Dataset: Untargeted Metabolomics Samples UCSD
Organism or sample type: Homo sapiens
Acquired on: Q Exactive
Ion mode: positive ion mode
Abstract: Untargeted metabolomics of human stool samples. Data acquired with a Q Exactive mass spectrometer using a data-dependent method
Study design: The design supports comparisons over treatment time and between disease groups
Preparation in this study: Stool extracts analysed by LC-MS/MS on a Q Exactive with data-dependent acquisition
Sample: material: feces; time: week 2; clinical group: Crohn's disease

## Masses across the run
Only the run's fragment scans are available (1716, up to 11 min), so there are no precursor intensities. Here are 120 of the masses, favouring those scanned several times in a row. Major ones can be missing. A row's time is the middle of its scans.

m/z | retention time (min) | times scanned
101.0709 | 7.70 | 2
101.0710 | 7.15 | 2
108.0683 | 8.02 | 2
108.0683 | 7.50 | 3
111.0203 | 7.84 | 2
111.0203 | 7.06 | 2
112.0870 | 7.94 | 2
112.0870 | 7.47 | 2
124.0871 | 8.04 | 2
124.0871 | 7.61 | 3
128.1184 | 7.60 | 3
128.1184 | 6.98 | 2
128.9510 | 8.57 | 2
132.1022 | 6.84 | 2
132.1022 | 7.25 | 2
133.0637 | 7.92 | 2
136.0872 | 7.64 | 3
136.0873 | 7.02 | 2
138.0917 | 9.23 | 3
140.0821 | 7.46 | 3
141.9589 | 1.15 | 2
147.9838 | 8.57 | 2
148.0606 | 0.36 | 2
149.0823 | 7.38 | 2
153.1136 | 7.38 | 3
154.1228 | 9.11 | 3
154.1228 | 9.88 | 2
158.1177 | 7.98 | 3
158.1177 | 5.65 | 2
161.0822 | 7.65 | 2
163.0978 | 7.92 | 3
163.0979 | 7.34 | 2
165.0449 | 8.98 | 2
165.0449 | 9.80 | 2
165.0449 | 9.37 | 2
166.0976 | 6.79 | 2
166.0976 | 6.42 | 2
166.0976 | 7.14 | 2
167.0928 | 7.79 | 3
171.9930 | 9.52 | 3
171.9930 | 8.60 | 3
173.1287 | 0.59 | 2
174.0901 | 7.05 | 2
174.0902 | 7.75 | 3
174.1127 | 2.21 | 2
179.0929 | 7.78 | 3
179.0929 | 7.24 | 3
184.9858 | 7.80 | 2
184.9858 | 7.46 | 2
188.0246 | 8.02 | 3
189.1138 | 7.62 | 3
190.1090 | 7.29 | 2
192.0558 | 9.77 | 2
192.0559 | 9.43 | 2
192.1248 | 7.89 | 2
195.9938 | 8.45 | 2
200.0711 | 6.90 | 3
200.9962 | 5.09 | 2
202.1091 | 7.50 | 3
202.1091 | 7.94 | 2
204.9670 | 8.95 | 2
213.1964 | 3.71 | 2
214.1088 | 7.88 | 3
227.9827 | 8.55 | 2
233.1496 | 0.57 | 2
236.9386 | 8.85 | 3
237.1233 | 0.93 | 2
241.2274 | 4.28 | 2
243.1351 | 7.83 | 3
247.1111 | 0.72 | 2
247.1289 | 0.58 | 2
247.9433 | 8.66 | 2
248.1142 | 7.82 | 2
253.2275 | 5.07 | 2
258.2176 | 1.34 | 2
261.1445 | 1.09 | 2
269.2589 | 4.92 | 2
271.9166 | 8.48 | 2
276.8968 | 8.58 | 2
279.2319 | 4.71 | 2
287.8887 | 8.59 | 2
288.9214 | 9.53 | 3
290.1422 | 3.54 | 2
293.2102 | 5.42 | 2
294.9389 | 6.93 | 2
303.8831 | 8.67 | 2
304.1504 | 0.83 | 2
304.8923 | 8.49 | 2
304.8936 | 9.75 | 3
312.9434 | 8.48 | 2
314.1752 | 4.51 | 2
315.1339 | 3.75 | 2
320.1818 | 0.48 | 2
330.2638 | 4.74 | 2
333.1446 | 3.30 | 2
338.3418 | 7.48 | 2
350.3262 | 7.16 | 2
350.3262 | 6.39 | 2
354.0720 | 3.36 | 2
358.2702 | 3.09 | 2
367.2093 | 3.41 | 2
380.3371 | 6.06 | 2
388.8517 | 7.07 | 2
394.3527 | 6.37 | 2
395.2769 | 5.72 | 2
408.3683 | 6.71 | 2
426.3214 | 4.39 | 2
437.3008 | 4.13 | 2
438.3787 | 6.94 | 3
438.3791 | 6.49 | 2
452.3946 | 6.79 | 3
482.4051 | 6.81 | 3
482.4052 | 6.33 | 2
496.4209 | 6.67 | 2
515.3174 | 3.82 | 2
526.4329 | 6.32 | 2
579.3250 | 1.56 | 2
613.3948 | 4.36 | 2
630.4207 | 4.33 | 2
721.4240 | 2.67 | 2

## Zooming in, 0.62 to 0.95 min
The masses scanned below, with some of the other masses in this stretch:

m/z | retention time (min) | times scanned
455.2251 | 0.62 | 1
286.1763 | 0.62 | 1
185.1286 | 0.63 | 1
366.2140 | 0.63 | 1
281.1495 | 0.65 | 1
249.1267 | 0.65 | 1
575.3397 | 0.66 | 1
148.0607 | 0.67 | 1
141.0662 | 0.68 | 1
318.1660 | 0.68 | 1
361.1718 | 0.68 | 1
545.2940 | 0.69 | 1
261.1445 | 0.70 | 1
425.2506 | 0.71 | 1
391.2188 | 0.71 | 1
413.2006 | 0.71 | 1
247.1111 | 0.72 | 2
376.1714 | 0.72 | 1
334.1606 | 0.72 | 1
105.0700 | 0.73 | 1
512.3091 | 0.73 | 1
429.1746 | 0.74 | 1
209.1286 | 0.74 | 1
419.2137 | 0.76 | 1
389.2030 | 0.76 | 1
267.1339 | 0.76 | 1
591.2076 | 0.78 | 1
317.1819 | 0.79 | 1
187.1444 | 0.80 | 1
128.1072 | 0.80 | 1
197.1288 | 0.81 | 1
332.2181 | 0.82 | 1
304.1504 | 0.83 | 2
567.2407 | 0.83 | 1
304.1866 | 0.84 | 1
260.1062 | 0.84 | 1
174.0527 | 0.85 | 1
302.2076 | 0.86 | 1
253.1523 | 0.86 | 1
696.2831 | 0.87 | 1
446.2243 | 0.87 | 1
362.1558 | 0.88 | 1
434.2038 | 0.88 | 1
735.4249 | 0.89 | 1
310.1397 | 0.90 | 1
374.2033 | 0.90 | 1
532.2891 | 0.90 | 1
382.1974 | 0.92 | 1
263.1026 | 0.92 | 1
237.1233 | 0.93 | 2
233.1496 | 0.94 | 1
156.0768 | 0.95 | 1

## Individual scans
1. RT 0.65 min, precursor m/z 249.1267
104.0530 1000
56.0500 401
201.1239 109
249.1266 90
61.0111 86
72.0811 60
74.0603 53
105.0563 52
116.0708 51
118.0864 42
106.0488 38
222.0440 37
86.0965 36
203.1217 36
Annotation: Neutral formula C10H20N2O3S ([M+H]+); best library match met-val, SMILES CSCCC(N)C(=O)NC(C(=O)O)C(C)C. Class: Organic acids and derivatives > Carboxylic acids and derivatives.
Annotated peaks:
  56.0500 C3H6N+
  61.0111 C2H5S+
  72.0811 C4H10N+ valine immonium
  74.0603 C3H8NO+
  86.0965 C5H12N+
  104.0530 C4H10NS+
  116.0708 C5H10NO2+
  118.0864 C5H12NO2+
  201.1239 C9H17N2O3+ (CH4S lost)
  203.1217 C9H19N2OS+ (CH2O2 lost)
  249.1266 precursor

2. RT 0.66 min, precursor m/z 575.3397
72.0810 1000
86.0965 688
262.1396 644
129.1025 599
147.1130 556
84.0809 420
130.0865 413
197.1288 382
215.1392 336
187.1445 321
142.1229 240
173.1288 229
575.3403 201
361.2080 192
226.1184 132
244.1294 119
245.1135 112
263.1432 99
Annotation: C25H47N6O9+; most likely C25H46N6O9 as [M+H]+. No structure assigned. Estimated probability 1.00. Class: Polypeptides.
Annotated peaks:
  72.0810 C4H10N+
  84.0809 C5H10N+
  86.0965 C5H12N+
  129.1025 C6H13N2O+
  130.0865 C6H12NO2+
  142.1229 C8H16NO+
  147.1130 C6H15N2O2+
  173.1288 C8H17N2O2+
  187.1445 C9H19N2O2+
  197.1288 C10H17N2O2+
  215.1392 C10H19N2O3+
  226.1184 C10H16N3O3+
  244.1294 C10H18N3O4+
  245.1135 C10H17N2O5+
  262.1396 C10H20N3O5+
  361.2080 C15H29N4O6+
  575.3403 precursor

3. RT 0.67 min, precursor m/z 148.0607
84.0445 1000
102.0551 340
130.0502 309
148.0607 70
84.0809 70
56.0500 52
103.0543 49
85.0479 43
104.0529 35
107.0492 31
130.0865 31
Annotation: [M+H]+ of glutamic acid (C5H9NO4); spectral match. O=C(O)C(N)CCC(=O)O. (Organic acids and derivatives > Carboxylic acids and derivatives).
Annotated peaks:
  56.0500 C3H6N+ (C2H4O4 lost)
  84.0445 C4H6NO+ (CH2O2 + H2O lost)
  102.0551 C4H8NO2+ (CH2O2 lost)
  130.0502 C5H8NO3+ (H2O lost)
  148.0607 precursor

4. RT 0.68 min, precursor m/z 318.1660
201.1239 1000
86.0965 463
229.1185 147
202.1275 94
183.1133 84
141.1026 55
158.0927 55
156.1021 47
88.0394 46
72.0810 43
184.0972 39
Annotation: C13H24N3O6+; most likely C13H23N3O6 as [M+H]+. No structure assigned. Estimated probability 0.98. Class: Polypeptides.
Annotated peaks:
  72.0810 C4H10N+
  86.0965 C5H12N+
  88.0394 C3H6NO2+
  141.1026 C7H13N2O+
  156.1021 C8H14NO2+
  158.0927 C6H12N3O2+
  183.1133 C9H15N2O2+
  201.1239 C9H17N2O3+
  229.1185 C10H17N2O4+ (C3H7NO2 lost)
Possible structures for C13H23N3O6 [M+H]+ (probability):
  Asp-Leu-Ala, CC(C)CC(NC(=O)C(N)CC(=O)O)C(=O)NC(C)C(=O)O (12%)
  Asp-Ile-Ala, CCC(C)C(NC(=O)C(N)CC(=O)O)C(=O)NC(C)C(=O)O (7%)
  not listed (81%)

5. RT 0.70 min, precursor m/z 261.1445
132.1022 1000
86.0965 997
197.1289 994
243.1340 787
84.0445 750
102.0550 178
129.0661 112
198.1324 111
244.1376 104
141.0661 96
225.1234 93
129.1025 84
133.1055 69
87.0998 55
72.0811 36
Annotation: C11H21N2O5+; most likely C11H20N2O5 as [M+H]+. No structure assigned. Estimated probability 0.98. Class: Carboxylic acids and derivatives.
Annotated peaks:
  84.0445 C4H6NO+
  86.0965 C5H12N+
  102.0550 C4H8NO2+
  129.0661 C5H9N2O2+
  129.1025 C6H13N2O+
  132.1022 C6H14NO2+
  141.0661 C6H9N2O2+
  197.1289 C10H17N2O2+ (CH2O2 + H2O lost)
  225.1234 C11H17N2O3+ (2 H2O lost)
  243.1340 C11H19N2O4+ (H2O lost)
Possible structures for C11H20N2O5 [M+H]+ (probability):
  glutamylisoleucine, CCC(C)C(NC(=O)C(N)CCC(=O)O)C(=O)O (43%)
  Glu-Leu, CC(C)CC(NC(=O)C(N)CCC(=O)O)C(=O)O (3%)
  gamma-Glu-Ile, CCC(C)C(NC(=O)CCC(N)C(=O)O)C(=O)O (3%)
  not listed (51%)

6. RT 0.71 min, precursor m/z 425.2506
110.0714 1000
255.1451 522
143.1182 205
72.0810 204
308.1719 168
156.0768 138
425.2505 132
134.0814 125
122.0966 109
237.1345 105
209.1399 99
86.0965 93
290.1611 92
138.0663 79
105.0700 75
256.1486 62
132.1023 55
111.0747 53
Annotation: C19H33N6O5+; most likely C19H32N6O5 as [M+H]+. No structure assigned. Estimated probability 0.98. Class: Polypeptides.
Annotated peaks:
  72.0810 C4H10N+
  86.0965 C5H12N+
  105.0700 C8H9+
  110.0714 C5H8N3+
  122.0966 C8H12N+
  132.1023 C6H14NO2+
  134.0814 C5H12NO3+
  138.0663 C6H8N3O+
  143.1182 C7H15N2O+
  156.0768 C6H10N3O2+
  209.1399 C10H17N4O+
  237.1345 C11H17N4O2+
  255.1451 C11H19N4O3+
  290.1611 C14H20N5O2+
  308.1719 C14H22N5O3+
  425.2505 precursor

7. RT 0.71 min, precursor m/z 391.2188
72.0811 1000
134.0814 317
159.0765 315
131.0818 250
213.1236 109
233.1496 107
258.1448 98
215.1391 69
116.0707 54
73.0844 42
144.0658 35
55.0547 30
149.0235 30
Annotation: C16H31N4O7+; most likely C16H30N4O7 as [M+H]+. No structure assigned. Estimated probability 0.97.
Annotated peaks:
  72.0811 C4H10N+
  116.0707 C5H10NO2+
  131.0818 C5H11N2O2+
  134.0814 C5H12NO3+
  159.0765 C6H11N2O3+
  213.1236 C10H17N2O3+
  215.1391 C10H19N2O3+
  233.1496 C10H21N2O4+
  258.1448 C11H20N3O4+

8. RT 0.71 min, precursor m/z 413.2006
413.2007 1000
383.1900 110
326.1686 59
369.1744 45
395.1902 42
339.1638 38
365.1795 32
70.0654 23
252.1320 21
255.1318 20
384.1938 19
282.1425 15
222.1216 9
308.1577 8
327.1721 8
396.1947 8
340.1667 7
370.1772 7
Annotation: Appears at about the same time as scan 7, and the two masses fit one molecule, C16H30N4O7, as [M+H]+ there and [M+Na]+ here. The ion is then C16H30N4NaO7+.
Annotated peaks:
  70.0654 C4H8N+
  222.1216 C9H17N3NaO2+
  252.1320 C10H19N3NaO3+
  255.1318 C10H20N2NaO4+
  282.1425 C11H21N3NaO4+
  308.1577 C13H23N3NaO4+
  326.1686 C13H25N3NaO5+ (C3H5NO2 lost)
  339.1638 C13H24N4NaO5+ (C3H6O2 lost)
  365.1795 C15H26N4NaO5+ (CH4O2 lost)
  369.1744 C14H26N4NaO6+ (C2H4O lost)
  383.1900 C15H28N4NaO6+ (CH2O lost)
  395.1902 C16H28N4NaO6+ (H2O lost)
  413.2007 precursor

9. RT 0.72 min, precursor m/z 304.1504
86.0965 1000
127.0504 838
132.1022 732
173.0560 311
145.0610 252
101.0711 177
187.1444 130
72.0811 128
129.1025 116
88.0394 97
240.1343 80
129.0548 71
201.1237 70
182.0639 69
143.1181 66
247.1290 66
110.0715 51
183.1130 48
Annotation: C12H22N3O6+; most likely C12H21N3O6 as [M+H]+. No structure assigned. Estimated probability 0.97.
Annotated peaks:
  72.0811 C4H10N+
  86.0965 C5H12N+
  88.0394 C3H6NO2+
  101.0711 C4H9N2O+
  110.0715 C5H8N3+
  127.0504 C5H7N2O2+
  129.1025 C6H13N2O+
  132.1022 C6H14NO2+
  143.1181 C7H15N2O+
  145.0610 C5H9N2O3+
  173.0560 C6H9N2O4+
  183.1130 C9H15N2O2+
  187.1444 C9H19N2O2+
  201.1237 C9H17N2O3+
  240.1343 C11H18N3O3+ (CH2O2 + H2O lost)
  247.1290 C10H19N2O5+ (C2H3NO lost)
Possible structures for C12H21N3O6 [M+H]+ (probability):
  Gly-Asp-Leu, CC(C)CC(NC(=O)C(CC(=O)O)NC(=O)CN)C(=O)O (11%)
  Gly-Asp-Ile, CCC(C)C(NC(=O)C(CC(=O)O)NC(=O)CN)C(=O)O (11%)
  not listed (78%)

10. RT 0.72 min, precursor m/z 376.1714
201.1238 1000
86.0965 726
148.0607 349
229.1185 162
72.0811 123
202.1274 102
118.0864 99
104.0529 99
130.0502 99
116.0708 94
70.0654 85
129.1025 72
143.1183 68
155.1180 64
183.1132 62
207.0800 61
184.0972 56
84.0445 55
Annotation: C15H26N3O8+; most likely C15H25N3O8 as [M+H]+. No structure assigned. Estimated probability 0.96.
Annotated peaks:
  70.0654 C4H8N+
  72.0811 C4H10N+
  84.0445 C4H6NO+
  86.0965 C5H12N+
  116.0708 C5H10NO2+
  118.0864 C5H12NO2+
  129.1025 C6H13N2O+
  130.0502 C5H8NO3+
  143.1183 C7H15N2O+
  148.0607 C5H10NO4+
  155.1180 C8H15N2O+
  183.1132 C9H15N2O2+
  184.0972 C9H14NO3+
  201.1238 C9H17N2O3+
  229.1185 C10H17N2O4+
Possible structures for C15H25N3O8 [M+H]+ (probability):
  Asp-Ile-Glu, CCC(C)C(NC(=O)C(N)CC(=O)O)C(=O)NC(CCC(=O)O)C(=O)O (7%)
  Asp-Leu-Glu, CC(C)CC(NC(=O)C(N)CC(=O)O)C(=O)NC(CCC(=O)O)C(=O)O (5%)
  not listed (88%)

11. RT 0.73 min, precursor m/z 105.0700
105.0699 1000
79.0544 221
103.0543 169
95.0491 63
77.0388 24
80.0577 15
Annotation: Ion formula C8H9+; adduct and structure open. May be an in-source fragment. Estimated probability 1.00.
Annotated peaks:
  77.0388 C6H5+ (C2H4 lost)
  79.0544 C6H7+ (C2H2 lost)
  105.0699 precursor

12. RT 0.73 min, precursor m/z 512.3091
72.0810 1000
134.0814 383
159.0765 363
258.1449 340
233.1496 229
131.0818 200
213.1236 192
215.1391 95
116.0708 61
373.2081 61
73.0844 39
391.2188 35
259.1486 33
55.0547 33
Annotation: By mass alone: 159.0765 C6H11N2O3+, 134.0814 C5H12NO3+, 131.0818 C5H11N2O2+, 116.0708 C5H10NO2+, 72.0810 C4H10N+.

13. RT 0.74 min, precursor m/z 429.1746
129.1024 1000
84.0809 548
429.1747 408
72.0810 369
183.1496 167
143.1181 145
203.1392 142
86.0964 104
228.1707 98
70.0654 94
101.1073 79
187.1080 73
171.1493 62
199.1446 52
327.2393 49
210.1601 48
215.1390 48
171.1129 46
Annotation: Comes out with scan 7, and together they fit one molecule, C16H30N4O7, as [M+H]+ there and [M+K]+ here. That would make the ion C16H30KN4O7+.
Annotated peaks:
  70.0654 C4H8N+
  72.0810 C4H10N+
  84.0809 C5H10N+
  86.0964 C5H12N+
  101.1073 C5H13N2+
  129.1024 C6H13N2O+
  143.1181 C7H15N2O+
  171.1129 C8H15N2O2+
  171.1493 C9H19N2O+
  183.1496 C10H19N2O+
  187.1080 C8H15N2O3+
  199.1446 C10H19N2O2+
  203.1392 C9H19N2O3+
  210.1601 C11H20N3O+
  215.1390 C10H19N2O3+
  228.1707 C11H22N3O2+
  429.1747 precursor

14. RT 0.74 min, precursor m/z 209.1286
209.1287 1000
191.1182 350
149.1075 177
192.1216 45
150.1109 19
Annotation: Ion formula C11H17N2O2+; adduct and structure open. Estimated probability 0.99.
Annotated peaks:
  149.1075 C9H13N2+ (C2H4O2 lost)
  191.1182 C11H15N2O+ (H2O lost)
  209.1287 precursor

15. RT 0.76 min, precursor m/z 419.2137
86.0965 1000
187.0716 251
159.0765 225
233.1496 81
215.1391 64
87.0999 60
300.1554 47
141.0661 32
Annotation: C17H31N4O8+; most likely C17H30N4O8 as [M+H]+. No structure assigned. Estimated probability 1.00. Class: Polypeptides.
Annotated peaks:
  86.0965 C5H12N+
  159.0765 C6H11N2O3+
  187.0716 C7H11N2O4+
  215.1391 C10H19N2O3+
  233.1496 C10H21N2O4+
  300.1554 C13H22N3O5+

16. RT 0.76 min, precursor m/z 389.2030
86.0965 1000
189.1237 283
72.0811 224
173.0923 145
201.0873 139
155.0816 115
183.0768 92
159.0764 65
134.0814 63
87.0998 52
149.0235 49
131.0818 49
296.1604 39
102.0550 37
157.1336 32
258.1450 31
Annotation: C16H29N4O7+; most likely C16H28N4O7 as [M+H]+. No structure assigned. Estimated probability 0.98. Class: Polypeptides.
Annotated peaks:
  72.0811 C4H10N+
  86.0965 C5H12N+
  131.0818 C5H11N2O2+
  134.0814 C5H12NO3+
  149.0235 C8H5O3+
  155.0816 C7H11N2O2+
  159.0764 C6H11N2O3+
  173.0923 C7H13N2O3+
  183.0768 C8H11N2O3+
  189.1237 C8H17N2O3+
  201.0873 C8H13N2O4+

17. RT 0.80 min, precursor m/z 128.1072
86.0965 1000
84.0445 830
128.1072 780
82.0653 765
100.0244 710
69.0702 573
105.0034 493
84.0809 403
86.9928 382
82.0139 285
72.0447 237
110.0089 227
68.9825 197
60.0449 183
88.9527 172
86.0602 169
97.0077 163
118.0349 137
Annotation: Best ion formula, uncertain: C7H14NO+. May be an in-source fragment. Estimated probability 0.78.
Annotated peaks:
  60.0449 C2H6NO+ (C5H8 lost)
  69.0702 C5H9+ (C2H5NO lost)
  72.0447 C3H6NO+ (C4H8 lost)
  82.0653 C5H8N+ (C2H6O lost)
  84.0445 C4H6NO+ (C3H8 lost)
  84.0809 C5H10N+ (C2H4O lost)
  86.0602 C4H8NO+ (C3H6 lost)
  86.0965 C5H12N+ (C2H2O lost)
  128.1072 precursor

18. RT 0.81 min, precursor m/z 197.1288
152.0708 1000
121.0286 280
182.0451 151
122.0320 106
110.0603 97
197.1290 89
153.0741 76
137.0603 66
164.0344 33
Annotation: Best ion formula, uncertain: C10H17N2O2+. Estimated probability 0.51.
Annotated peaks:
  110.0603 C6H8NO+ (C4H9NO lost)
  137.0603 C8H9O2+ (C2H8N2 lost)
  152.0708 C8H10NO2+ (C2H7N lost)
  197.1290 precursor
Possible structures for C10H13NO2 [M+NH4]+ (probability):
  Salsolinol, CC1NCCc2cc(O)c(O)cc21 (36%)
  3,4-Methylenedioxyamphetamine (MDA), CC(N)Cc1ccc2c(c1)OCO2 (3%)
  not listed (61%)

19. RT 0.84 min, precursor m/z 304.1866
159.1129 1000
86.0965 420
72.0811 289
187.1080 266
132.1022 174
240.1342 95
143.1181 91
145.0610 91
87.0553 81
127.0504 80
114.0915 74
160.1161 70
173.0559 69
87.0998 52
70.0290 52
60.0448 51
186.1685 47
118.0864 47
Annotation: C13H26N3O5+; most likely C13H25N3O5 as [M+H]+. No structure assigned. Estimated probability 0.98.
Annotated peaks:
  60.0448 C2H6NO+
  70.0290 C3H4NO+
  72.0811 C4H10N+
  86.0965 C5H12N+
  87.0553 C3H7N2O+
  114.0915 C6H12NO+
  118.0864 C5H12NO2+
  127.0504 C5H7N2O2+
  132.1022 C6H14NO2+
  143.1181 C7H15N2O+
  145.0610 C5H9N2O3+
  159.1129 C7H15N2O2+
  173.0559 C6H9N2O4+
  187.1080 C8H15N2O3+
  240.1342 C11H18N3O3+
Possible structures for C13H25N3O5 [M+H]+ (probability):
  Ser-Val-Val, CC(C)C(NC(=O)C(NC(=O)C(N)CO)C(C)C)C(=O)O (32%)
  not listed (68%)

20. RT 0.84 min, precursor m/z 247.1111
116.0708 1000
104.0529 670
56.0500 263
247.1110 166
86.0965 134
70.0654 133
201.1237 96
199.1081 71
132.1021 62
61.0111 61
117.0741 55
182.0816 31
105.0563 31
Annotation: Ion formula C10H19N2O3S+; adduct and structure open. Estimated probability 1.00. Class: Carboxylic acids and derivatives.
Annotated peaks:
  56.0500 C3H6N+
  61.0111 C2H5S+
  70.0654 C4H8N+
  86.0965 C5H12N+
  104.0529 C4H10NS+
  116.0708 C5H10NO2+
  132.1021 C6H14NO2+
  199.1081 C9H15N2O3+ (CH4S lost)
  201.1237 C9H17N2O3+ (CH2S lost)
  247.1110 precursor

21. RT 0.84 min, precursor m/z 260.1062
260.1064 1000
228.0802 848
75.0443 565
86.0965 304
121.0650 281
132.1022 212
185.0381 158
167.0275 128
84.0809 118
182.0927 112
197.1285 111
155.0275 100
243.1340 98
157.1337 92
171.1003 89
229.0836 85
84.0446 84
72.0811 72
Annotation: Candidate ion formulas, none certain: C10H18N3O3S+, score 0.83. The first would be C10H17N3O3S as [M+H]+. Under C10H18N3O3S+: peaks explained: 228.0802 C9H14N3O2S+, 197.1285 C10H17N2O2+, 185.0381 C7H9N2O2S+, 182.0927 C8H12N3O2+, 167.0275 C7H7N2OS+, 157.1337 C8H17N2O+, 155.0275 C6H7N2OS+, 132.1022 C6H14NO2+, 121.0650 C8H9O+, 86.0965 C5H12N+, 84.0809 C5H10N+, 84.0446 C4H6NO+, 75.0443 C3H7O2+, 72.0811 C4H10N+. Neutral losses: CH4O to 228.0802.

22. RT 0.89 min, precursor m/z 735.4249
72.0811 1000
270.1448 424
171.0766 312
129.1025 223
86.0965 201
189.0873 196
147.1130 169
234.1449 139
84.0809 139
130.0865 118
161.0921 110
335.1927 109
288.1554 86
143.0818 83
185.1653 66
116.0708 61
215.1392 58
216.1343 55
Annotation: Best ion formula, uncertain: C31H59N8O12+. Estimated probability 0.77. Class: Polypeptides.
Annotated peaks:
  72.0811 C4H10N+
  84.0809 C5H10N+
  86.0965 C5H12N+
  116.0708 C5H10NO2+
  129.1025 C6H13N2O+
  130.0865 C6H12NO2+
  143.0818 C6H11N2O2+
  147.1130 C6H15N2O2+
  161.0921 C6H13N2O3+
  171.0766 C7H11N2O3+
  185.1653 C10H21N2O+
  189.0873 C7H13N2O4+
  215.1392 C10H19N2O3+
  216.1343 C9H18N3O3+
  234.1449 C9H20N3O4+
  270.1448 C12H20N3O4+
  288.1554 C12H22N3O5+
  335.1927 C13H27N4O6+

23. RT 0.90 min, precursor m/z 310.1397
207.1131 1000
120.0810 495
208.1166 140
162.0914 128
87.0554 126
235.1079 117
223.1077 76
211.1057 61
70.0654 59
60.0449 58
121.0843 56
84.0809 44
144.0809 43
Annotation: Likely Ser-Phe-Gly, NC(CO)C(=O)NC(Cc1ccccc1)C(=O)NCC(=O)O or a close isomer (C14H19N3O5, [M+H]+). Estimated probability 0.71. Class: Polypeptides.
Annotated peaks:
  60.0449 C2H6NO+
  70.0654 C4H8N+
  84.0809 C5H10N+
  87.0554 C3H7N2O+
  120.0810 C8H10N+
  144.0809 C10H10N+
  162.0914 C10H12NO+
  207.1131 C11H15N2O2+
  223.1077 C11H15N2O3+ (C3H5NO2 lost)
  235.1079 C12H15N2O3+ (C2H5NO2 lost)

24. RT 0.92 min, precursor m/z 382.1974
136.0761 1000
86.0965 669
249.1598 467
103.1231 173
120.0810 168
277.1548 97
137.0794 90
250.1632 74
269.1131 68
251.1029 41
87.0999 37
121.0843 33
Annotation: C18H28N3O6+; most likely C18H27N3O6 as [M+H]+. No structure assigned. Estimated probability 0.99. Class: Polypeptides.
Annotated peaks:
  86.0965 C5H12N+
  103.1231 C5H15N2+
  120.0810 C8H10N+
  136.0761 C8H10NO+
  249.1598 C14H21N2O2+
  251.1029 C12H15N2O4+
  269.1131 C12H17N2O5+
  277.1548 C15H21N2O3+

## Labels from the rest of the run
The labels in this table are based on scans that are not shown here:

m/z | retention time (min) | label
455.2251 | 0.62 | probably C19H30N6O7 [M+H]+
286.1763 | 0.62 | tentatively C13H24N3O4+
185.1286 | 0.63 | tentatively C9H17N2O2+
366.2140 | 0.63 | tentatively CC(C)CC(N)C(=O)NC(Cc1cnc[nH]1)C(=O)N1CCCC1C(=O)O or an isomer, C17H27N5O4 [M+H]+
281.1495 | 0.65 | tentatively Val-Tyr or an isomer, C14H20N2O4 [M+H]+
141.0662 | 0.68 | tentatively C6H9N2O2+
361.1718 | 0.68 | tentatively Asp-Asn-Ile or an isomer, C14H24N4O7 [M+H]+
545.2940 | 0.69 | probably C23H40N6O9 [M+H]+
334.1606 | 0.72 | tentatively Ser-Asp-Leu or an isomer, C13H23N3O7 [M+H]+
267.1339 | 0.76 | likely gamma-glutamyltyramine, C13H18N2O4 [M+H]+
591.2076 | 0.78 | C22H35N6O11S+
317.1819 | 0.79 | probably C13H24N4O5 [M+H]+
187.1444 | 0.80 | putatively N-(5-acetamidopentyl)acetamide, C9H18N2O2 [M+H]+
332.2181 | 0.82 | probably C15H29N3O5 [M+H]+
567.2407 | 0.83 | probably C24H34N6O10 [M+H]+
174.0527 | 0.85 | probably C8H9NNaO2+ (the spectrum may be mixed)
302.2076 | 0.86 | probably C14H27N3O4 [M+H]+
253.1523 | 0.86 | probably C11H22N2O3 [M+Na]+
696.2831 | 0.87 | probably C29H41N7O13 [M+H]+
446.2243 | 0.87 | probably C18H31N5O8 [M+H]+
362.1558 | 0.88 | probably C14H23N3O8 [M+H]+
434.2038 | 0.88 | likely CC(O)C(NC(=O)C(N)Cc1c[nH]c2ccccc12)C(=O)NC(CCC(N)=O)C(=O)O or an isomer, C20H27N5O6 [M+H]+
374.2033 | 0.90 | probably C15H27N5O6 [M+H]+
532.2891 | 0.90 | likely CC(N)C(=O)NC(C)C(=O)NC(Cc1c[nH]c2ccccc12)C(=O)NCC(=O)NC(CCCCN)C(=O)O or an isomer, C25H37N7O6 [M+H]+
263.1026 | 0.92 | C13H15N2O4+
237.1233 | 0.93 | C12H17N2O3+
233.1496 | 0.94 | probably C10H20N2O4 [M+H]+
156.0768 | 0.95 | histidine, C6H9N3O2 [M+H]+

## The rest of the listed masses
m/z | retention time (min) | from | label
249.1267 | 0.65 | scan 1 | putatively met-val, C10H20N2O3S [M+H]+
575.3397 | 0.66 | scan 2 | probably C25H46N6O9 [M+H]+
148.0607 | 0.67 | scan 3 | putatively glutamic acid, C5H9NO4 [M+H]+
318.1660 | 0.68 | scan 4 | probably C13H23N3O6 [M+H]+
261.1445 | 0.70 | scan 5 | probably C11H20N2O5 [M+H]+
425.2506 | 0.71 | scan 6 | probably C19H32N6O5 [M+H]+
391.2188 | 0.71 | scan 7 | probably C16H30N4O7 [M+H]+
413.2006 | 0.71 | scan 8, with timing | probably [M+Na]+ of the molecule that gives 391.2188 (C16H30N4O7)
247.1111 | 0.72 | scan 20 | C10H19N2O3S+
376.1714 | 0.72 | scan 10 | probably C15H25N3O8 [M+H]+
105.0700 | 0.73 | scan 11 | C8H9+
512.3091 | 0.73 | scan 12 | unassigned
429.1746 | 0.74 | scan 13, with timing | probably [M+K]+ of the molecule that gives 391.2188 (C16H30N4O7)
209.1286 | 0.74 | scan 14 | C11H17N2O2+
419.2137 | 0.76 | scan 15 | probably C17H30N4O8 [M+H]+
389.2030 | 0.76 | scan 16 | probably C16H28N4O7 [M+H]+
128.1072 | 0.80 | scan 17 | tentatively C7H14NO+
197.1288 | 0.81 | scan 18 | tentatively C10H17N2O2+
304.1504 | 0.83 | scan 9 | probably C12H21N3O6 [M+H]+
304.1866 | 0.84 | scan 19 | probably C13H25N3O5 [M+H]+
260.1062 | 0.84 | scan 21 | unassigned
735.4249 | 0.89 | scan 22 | tentatively C31H59N8O12+
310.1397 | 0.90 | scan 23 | likely Ser-Phe-Gly or an isomer, C14H19N3O5 [M+H]+
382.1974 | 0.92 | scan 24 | probably C18H27N3O6 [M+H]+

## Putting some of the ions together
- At 0.71 min, 3 masses probably come from one molecule, C16H30N4O7: 391.2188 [M+H]+, 413.2006 [M+Na]+ and 429.1746 [M+K]+.